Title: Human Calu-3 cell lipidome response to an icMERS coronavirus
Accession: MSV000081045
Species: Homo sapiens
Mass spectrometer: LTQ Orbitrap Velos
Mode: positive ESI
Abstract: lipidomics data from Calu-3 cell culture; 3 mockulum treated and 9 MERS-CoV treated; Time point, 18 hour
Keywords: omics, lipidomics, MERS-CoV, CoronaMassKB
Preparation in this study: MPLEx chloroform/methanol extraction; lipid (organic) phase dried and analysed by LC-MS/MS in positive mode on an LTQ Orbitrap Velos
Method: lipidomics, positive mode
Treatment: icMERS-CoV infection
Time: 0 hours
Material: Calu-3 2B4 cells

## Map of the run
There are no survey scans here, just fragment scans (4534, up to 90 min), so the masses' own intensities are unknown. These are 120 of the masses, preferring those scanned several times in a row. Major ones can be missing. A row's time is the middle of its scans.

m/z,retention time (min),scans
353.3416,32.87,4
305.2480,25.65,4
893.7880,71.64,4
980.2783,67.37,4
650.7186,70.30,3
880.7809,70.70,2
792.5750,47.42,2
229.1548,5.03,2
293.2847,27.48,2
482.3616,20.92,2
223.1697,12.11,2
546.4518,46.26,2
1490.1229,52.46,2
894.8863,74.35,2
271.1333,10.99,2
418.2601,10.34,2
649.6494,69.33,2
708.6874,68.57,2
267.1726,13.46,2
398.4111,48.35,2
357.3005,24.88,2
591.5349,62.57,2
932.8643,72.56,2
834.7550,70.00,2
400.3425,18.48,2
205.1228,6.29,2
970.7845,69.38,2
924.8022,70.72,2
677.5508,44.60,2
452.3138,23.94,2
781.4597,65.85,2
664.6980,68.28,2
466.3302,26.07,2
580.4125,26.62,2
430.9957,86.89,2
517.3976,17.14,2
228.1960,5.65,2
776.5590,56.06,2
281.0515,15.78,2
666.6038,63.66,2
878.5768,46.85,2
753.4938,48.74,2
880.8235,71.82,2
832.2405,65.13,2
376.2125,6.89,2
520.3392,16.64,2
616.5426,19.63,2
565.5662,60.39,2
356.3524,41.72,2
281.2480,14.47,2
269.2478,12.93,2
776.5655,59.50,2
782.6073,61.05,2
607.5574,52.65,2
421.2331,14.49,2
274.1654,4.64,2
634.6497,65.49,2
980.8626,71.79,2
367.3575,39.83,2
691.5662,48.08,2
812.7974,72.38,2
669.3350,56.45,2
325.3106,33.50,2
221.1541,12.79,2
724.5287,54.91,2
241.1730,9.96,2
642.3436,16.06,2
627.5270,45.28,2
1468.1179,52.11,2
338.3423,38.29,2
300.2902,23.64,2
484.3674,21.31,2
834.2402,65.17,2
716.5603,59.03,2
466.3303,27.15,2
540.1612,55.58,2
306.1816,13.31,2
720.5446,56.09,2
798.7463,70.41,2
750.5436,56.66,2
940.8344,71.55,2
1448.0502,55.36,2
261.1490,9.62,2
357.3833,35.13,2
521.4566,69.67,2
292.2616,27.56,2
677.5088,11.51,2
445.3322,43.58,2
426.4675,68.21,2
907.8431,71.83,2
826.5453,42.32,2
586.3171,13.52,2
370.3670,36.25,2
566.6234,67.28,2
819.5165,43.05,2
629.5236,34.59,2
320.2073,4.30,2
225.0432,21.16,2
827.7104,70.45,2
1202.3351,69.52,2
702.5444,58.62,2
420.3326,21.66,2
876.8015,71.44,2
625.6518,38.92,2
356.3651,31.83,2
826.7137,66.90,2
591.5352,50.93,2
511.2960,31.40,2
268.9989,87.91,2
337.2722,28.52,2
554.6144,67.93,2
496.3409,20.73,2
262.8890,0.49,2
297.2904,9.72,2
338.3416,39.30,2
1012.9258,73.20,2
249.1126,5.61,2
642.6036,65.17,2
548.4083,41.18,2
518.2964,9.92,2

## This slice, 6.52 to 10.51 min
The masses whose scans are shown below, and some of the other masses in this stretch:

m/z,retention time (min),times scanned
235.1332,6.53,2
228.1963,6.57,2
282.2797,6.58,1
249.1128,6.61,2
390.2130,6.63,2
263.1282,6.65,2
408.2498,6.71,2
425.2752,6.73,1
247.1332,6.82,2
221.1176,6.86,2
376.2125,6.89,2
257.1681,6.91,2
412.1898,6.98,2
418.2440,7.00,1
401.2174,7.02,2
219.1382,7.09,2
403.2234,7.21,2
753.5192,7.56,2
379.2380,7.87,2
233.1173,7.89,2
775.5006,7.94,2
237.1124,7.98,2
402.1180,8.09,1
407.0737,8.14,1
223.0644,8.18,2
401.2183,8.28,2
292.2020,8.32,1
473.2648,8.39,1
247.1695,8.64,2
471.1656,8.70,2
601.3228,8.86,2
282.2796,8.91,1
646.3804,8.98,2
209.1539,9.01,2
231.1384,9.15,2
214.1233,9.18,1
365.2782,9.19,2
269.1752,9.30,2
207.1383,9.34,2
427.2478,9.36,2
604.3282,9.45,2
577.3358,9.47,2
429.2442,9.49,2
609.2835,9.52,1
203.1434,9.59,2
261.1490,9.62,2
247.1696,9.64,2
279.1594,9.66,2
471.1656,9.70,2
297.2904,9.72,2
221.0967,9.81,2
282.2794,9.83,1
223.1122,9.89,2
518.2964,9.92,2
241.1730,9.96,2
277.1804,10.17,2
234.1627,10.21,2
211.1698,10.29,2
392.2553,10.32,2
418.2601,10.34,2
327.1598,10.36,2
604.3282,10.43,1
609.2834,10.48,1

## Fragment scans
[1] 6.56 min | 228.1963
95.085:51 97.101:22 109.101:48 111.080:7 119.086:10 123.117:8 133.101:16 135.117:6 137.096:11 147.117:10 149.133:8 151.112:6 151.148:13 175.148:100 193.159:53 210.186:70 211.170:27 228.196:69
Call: Ion formula C13H26NO2+; adduct and structure open. Estimated probability 1.00. Class: Fatty Acyls.

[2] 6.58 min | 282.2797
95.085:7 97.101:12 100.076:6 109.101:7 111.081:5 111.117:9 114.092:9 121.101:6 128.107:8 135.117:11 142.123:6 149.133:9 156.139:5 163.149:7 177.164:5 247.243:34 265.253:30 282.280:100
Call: FA 18:1 amide, C18H35NO, [M+H]+ (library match). (fatty acid amide)

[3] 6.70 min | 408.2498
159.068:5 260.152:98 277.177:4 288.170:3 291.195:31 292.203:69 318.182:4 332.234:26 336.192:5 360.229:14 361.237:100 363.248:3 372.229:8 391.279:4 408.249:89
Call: Level 4: C21H34N3O5+.

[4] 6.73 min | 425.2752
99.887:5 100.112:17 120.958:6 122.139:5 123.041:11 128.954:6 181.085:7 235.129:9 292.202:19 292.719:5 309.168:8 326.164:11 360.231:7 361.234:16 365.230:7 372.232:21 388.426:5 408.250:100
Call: Neutral losses: NH3 to 408.250. Low-mass fragments fit 100.112 C6H14N+. Candidate ion formulas, none certain: C21H37N4O5+, score 0.54. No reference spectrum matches.

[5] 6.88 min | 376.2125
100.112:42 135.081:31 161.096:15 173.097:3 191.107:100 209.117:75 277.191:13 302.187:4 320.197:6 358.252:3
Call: Ion formula C21H30NO5+; adduct and structure open. Estimated probability 1.00. Class: Benzene and substituted derivatives.

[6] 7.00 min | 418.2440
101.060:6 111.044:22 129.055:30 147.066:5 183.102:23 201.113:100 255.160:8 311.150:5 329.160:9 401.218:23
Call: [M+NH4]+ of C20H32O8. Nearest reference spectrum (AA-BD)2 cylic, O=C1CCCCC(=O)OCCCCOC(=O)CCCCC(=O)OCCCCO1; the fit is partial, so an isomer is as likely.

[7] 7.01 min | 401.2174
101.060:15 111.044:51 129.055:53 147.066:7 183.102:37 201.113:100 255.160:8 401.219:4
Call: Elutes with scan 6, and together they fit one molecule, C20H32O8, as [M+NH4]+ there and [M+H]+ here. The ion is then C20H33O8+.

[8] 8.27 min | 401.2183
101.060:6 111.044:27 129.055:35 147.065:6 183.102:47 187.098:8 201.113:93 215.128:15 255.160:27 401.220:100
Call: Ion formula C20H33O8+; adduct and structure open. Estimated probability 1.00. Class: Carboxylic acids and derivatives.

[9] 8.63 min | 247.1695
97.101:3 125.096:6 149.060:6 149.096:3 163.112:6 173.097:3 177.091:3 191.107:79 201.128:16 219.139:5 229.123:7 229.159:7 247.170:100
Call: Ion formula C16H23O2+; adduct and structure open. Estimated probability 1.00.

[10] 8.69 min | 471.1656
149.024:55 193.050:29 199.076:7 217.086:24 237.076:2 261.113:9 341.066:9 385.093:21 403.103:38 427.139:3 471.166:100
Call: Ion formula probably C25H27O9+. Estimated probability 0.54.

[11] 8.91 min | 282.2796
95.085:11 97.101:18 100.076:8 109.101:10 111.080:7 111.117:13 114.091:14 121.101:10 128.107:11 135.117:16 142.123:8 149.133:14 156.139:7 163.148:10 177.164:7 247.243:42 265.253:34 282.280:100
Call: C18H35NO, seen as [M+H]+: FA 18:1 amide. The chain is known only by its carbons and double bonds. Class: fatty acid amide.

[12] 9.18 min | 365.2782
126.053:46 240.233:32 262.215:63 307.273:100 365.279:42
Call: Lauramidopropyl betaine, CCCCCCCCCCCC(=O)NCCC[N+](C)(C)CC(=O)[O-] or a close isomer (C19H38N2O3, [M+Na]+). Estimated probability 0.94. Class: Carboxylic acids and derivatives.

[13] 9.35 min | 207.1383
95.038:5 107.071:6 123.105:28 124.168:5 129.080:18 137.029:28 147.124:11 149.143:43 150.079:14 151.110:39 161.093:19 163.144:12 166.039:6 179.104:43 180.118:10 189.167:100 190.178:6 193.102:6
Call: Ion formula C13H19O2+; adduct and structure open. This scan alone may not settle the call. Much of the strong signal is not assigned to this ion.

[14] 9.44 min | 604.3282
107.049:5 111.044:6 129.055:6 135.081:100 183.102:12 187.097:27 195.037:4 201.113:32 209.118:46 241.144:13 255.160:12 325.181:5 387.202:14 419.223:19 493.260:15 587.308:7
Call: Likely formula C36H42O7 ([M+NH4]+, ion C36H46NO7+). Estimated probability 0.74.
Structure candidates for C36H42O7 [M+NH4]+, most likely first:
CC(C)(c1ccc(O)cc1)c1ccc(OCC(O)COc2ccc(C(C)(C)c3ccc(OCC(O)CO)cc3)cc2)cc1: 0.44
other: 0.56

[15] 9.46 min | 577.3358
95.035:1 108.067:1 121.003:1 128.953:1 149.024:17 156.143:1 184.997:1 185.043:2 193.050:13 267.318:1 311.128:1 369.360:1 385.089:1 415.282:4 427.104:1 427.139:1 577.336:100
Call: Neutral losses: C6H10O5 to 415.282. Ion formula probably C30H50NaO9+. This scan alone may not settle the call. Estimated probability 0.67.

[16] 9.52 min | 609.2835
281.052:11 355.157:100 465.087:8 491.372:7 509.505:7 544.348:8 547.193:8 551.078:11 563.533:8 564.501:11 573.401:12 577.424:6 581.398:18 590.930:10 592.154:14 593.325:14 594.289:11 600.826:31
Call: Comes out with scan 14, and together they fit one molecule, C36H42O7, as [M+NH4]+ there and [M+Na]+ here. That would make the ion C36H42NaO7+.

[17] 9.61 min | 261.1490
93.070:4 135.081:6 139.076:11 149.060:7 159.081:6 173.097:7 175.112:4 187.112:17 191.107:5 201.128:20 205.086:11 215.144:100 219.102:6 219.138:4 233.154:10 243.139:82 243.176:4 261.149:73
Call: Level 3: related to the [M+H-H2O]+ ion of parthenolide, C=C1C(=O)OC2C1CCC(C)=CCCC1(C)OC21, with +CH2O (+30.0106 Da). That gives C16H21O3+. The link is tentative.

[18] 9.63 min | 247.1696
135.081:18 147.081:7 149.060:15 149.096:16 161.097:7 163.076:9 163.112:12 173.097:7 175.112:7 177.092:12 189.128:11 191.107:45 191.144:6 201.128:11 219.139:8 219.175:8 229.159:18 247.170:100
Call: Ion formula C16H23O2+; adduct and structure open. Estimated probability 1.00.

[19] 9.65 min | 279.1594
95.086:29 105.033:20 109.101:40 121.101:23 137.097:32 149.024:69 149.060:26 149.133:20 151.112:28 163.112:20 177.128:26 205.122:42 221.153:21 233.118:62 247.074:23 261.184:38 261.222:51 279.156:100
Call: Likely formula C16H22O4 ([M+H]+, ion C16H23O4+). Estimated probability 1.00.
Structure candidates for C16H22O4 [M+H]+, most likely first:
Dibutyl phthalate, CCCCOC(=O)c1ccccc1C(=O)OCCCC: 0.20
Dibutyl terephthalate, CCCCOC(=O)c1ccc(C(=O)OCCCC)cc1: 0.07
other: 0.73

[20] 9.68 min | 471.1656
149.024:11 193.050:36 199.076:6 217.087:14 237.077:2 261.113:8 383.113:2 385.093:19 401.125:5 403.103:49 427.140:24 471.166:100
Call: Ion formula probably C25H27O9+. Estimated probability 0.54.

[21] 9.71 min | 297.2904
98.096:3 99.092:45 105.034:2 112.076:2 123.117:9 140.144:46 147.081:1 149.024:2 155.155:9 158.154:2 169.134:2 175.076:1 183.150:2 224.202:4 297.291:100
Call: Likely formula C18H36N2O ([M+H]+, ion C18H37N2O+). Estimated probability 0.86.
Structure candidates for C18H36N2O [M+H]+, most likely first:
N-(2,2,6,6-tetramethylpiperidin-4-yl)nonanamide, CCCCCCCCC(=O)NC1CC(C)(C)NC(C)(C)C1: 0.16
CC1(C)CC(OC2CC(C)(C)NC(C)(C)C2)CC(C)(C)N1: 0.14
CC1(C)CCCC(C)(C)N1N1C(C)(C)CC(O)CC1(C)C: 0.10
other: 0.60

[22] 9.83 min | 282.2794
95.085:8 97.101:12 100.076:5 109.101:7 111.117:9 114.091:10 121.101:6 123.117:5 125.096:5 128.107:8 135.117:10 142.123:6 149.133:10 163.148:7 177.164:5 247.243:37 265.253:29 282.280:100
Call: Lipid FA 18:1 amide (C18H35NO, [M+H]+), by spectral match. Class: fatty acid amide.

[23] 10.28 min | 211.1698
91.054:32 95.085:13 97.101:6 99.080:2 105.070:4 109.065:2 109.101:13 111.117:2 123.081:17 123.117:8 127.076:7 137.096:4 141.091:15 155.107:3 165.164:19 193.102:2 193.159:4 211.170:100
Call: Likely formula C13H22O2 ([M+H]+, ion C13H23O2+). Estimated probability 0.97.
Structure candidates for C13H22O2 [M+H]+, most likely first:
2-heptyl-3,4-dimethyl-2H-furan-5-one, CCCCCCCC1OC(=O)C(C)=C1C: 0.18
5-methyl-3-(5-methylheptyl)furan-2(5H)-one, CCC(C)CCCCC1=CC(C)OC1=O: 0.07
other: 0.75

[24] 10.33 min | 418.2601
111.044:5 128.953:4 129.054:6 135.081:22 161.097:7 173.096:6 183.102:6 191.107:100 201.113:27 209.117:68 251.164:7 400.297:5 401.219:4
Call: Likely formula C24H32O5 ([M+NH4]+, ion C24H36NO5+). Estimated probability 0.96. Class: Benzene and substituted derivatives.
Structure candidates for C24H32O5 [M+NH4]+, most likely first:
CC(C)OCC(O)COc1ccc(C(C)(C)c2ccc(OCC3CO3)cc2)cc1 (in silico): 0.17
CCCOCC(O)COc1ccc(C(C)(C)c2ccc(OCC3CO3)cc2)cc1: 0.15
other: 0.68

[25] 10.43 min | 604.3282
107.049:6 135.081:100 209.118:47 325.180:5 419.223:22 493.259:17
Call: Likely CC(C)(c1ccc(O)cc1)c1ccc(OCC(O)COc2ccc(C(C)(C)c3ccc(OCC(O)CO)cc3)cc2)cc1 (C36H42O7, [M+NH4]+). Estimated probability 0.75. Class: Benzene and substituted derivatives.
Structure candidates for C36H42O7 [M+NH4]+, most likely first:
CC(C)(c1ccc(O)cc1)c1ccc(OCC(O)COc2ccc(C(C)(C)c3ccc(OCC(O)CO)cc3)cc2)cc1: 0.75
CC(C)(c1ccc(OCC(O)CO)cc1)c1ccc(Oc2ccc(C(C)(C)c3ccc(OCC(O)CO)cc3)cc2)cc1: 0.04
other: 0.21

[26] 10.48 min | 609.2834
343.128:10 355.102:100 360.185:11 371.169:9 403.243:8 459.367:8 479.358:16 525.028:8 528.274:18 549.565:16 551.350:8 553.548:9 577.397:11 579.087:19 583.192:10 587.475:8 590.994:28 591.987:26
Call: Elutes with scan 25, and the two masses fit one molecule, C36H42O7, as [M+NH4]+ there and [M+Na]+ here. The ion is then C36H42NaO7+.

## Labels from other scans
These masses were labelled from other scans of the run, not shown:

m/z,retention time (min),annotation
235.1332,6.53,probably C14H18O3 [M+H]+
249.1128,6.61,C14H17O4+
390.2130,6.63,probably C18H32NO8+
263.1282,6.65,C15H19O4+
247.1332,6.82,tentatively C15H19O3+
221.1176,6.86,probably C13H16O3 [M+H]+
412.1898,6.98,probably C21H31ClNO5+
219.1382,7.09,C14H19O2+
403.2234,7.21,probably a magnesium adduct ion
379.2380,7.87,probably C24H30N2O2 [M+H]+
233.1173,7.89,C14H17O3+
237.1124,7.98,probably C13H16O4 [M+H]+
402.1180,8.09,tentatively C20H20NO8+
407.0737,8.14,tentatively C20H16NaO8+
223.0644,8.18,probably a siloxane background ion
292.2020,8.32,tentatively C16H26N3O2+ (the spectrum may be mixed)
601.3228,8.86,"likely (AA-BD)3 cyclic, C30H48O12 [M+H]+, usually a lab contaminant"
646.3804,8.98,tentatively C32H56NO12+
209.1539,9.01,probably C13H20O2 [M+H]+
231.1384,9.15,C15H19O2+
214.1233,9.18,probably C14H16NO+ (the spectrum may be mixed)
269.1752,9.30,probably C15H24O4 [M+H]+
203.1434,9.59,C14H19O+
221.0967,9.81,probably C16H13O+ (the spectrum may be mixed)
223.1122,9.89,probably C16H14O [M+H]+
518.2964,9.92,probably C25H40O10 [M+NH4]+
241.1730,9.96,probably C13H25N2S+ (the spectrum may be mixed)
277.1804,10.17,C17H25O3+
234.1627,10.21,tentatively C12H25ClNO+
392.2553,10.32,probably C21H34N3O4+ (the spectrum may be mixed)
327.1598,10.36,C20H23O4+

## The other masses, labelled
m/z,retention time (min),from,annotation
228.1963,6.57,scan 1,C13H26NO2+
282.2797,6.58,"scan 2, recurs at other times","putatively FA 18:1 amide, C18H35NO [M+H]+, usually a lab contaminant (perhaps background, or a peak's tail)"
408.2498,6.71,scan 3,C21H34N3O5+
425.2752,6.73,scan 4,unassigned
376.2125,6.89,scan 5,C21H30NO5+
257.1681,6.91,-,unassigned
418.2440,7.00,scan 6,"tentatively (AA-BD)2 cylic or an isomer, C20H32O8 [M+NH4]+, usually a lab contaminant"
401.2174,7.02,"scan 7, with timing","probably [M+H]+ of the molecule that gives 418.2440 (tentatively (AA-BD)2 cylic or an isomer), usually a lab contaminant"
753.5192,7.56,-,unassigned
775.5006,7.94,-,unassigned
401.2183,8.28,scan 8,C20H33O8+
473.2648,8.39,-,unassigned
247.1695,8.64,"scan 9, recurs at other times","C16H23O2+ (perhaps background, or a peak's tail)"
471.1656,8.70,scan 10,tentatively C25H27O9+
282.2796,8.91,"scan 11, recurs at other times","putatively FA 18:1 amide, C18H35NO [M+H]+, usually a lab contaminant (perhaps background, or a peak's tail)"
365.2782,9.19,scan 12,"Lauramidopropyl betaine or an isomer, C19H38N2O3 [M+Na]+, usually a lab contaminant"
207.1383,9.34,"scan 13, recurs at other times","probably C13H19O2+ (the spectrum may be mixed) (perhaps background, or a peak's tail)"
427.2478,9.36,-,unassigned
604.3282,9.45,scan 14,probably C36H42O7 [M+NH4]+
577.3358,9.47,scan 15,tentatively C30H50NaO9+
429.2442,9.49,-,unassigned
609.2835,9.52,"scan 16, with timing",probably [M+Na]+ of the molecule that gives 604.3282 (C36H42O7)
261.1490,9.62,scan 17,C16H21O3+
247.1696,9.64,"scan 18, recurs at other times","C16H23O2+ (perhaps background, or a peak's tail)"
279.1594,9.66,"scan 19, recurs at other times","probably C16H22O4 [M+H]+ (perhaps background, or a peak's tail)"
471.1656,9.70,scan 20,tentatively C25H27O9+
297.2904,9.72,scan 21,probably C18H36N2O [M+H]+
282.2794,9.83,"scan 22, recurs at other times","putatively FA 18:1 amide, C18H35NO [M+H]+, usually a lab contaminant (perhaps background, or a peak's tail)"
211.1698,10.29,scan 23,probably C13H22O2 [M+H]+
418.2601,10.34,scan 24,probably C24H32O5 [M+NH4]+
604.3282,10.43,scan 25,"likely CC(C)(c1ccc(O)cc1)c1ccc(OCC(O)COc2ccc(C(C)(C)c3ccc(OCC(O)CO)cc3)cc2)cc1, C36H42O7 [M+NH4]+, usually a lab contaminant"
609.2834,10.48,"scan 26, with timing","probably [M+Na]+ of the molecule that gives 604.3282 (C36H42O7), usually a lab contaminant"

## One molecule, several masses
- At 7.00 min, 2 masses probably come from one molecule, tentatively (AA-BD)2 cylic or an isomer (C20H32O8), usually a lab contaminant: 418.2440 [M+NH4]+ and 401.2174 [M+H]+.
- At 9.45 min, 2 masses probably come from one molecule, C36H42O7: 604.3282 [M+NH4]+ and 609.2835 [M+Na]+.
- At 10.43 min, 2 masses probably come from one molecule, likely CC(C)(c1ccc(O)cc1)c1ccc(OCC(O)COc2ccc(C(C)(C)c3ccc(OCC(O)CO)cc3)cc2)cc1 (C36H42O7), usually a lab contaminant: 604.3282 [M+NH4]+ and 609.2834 [M+Na]+.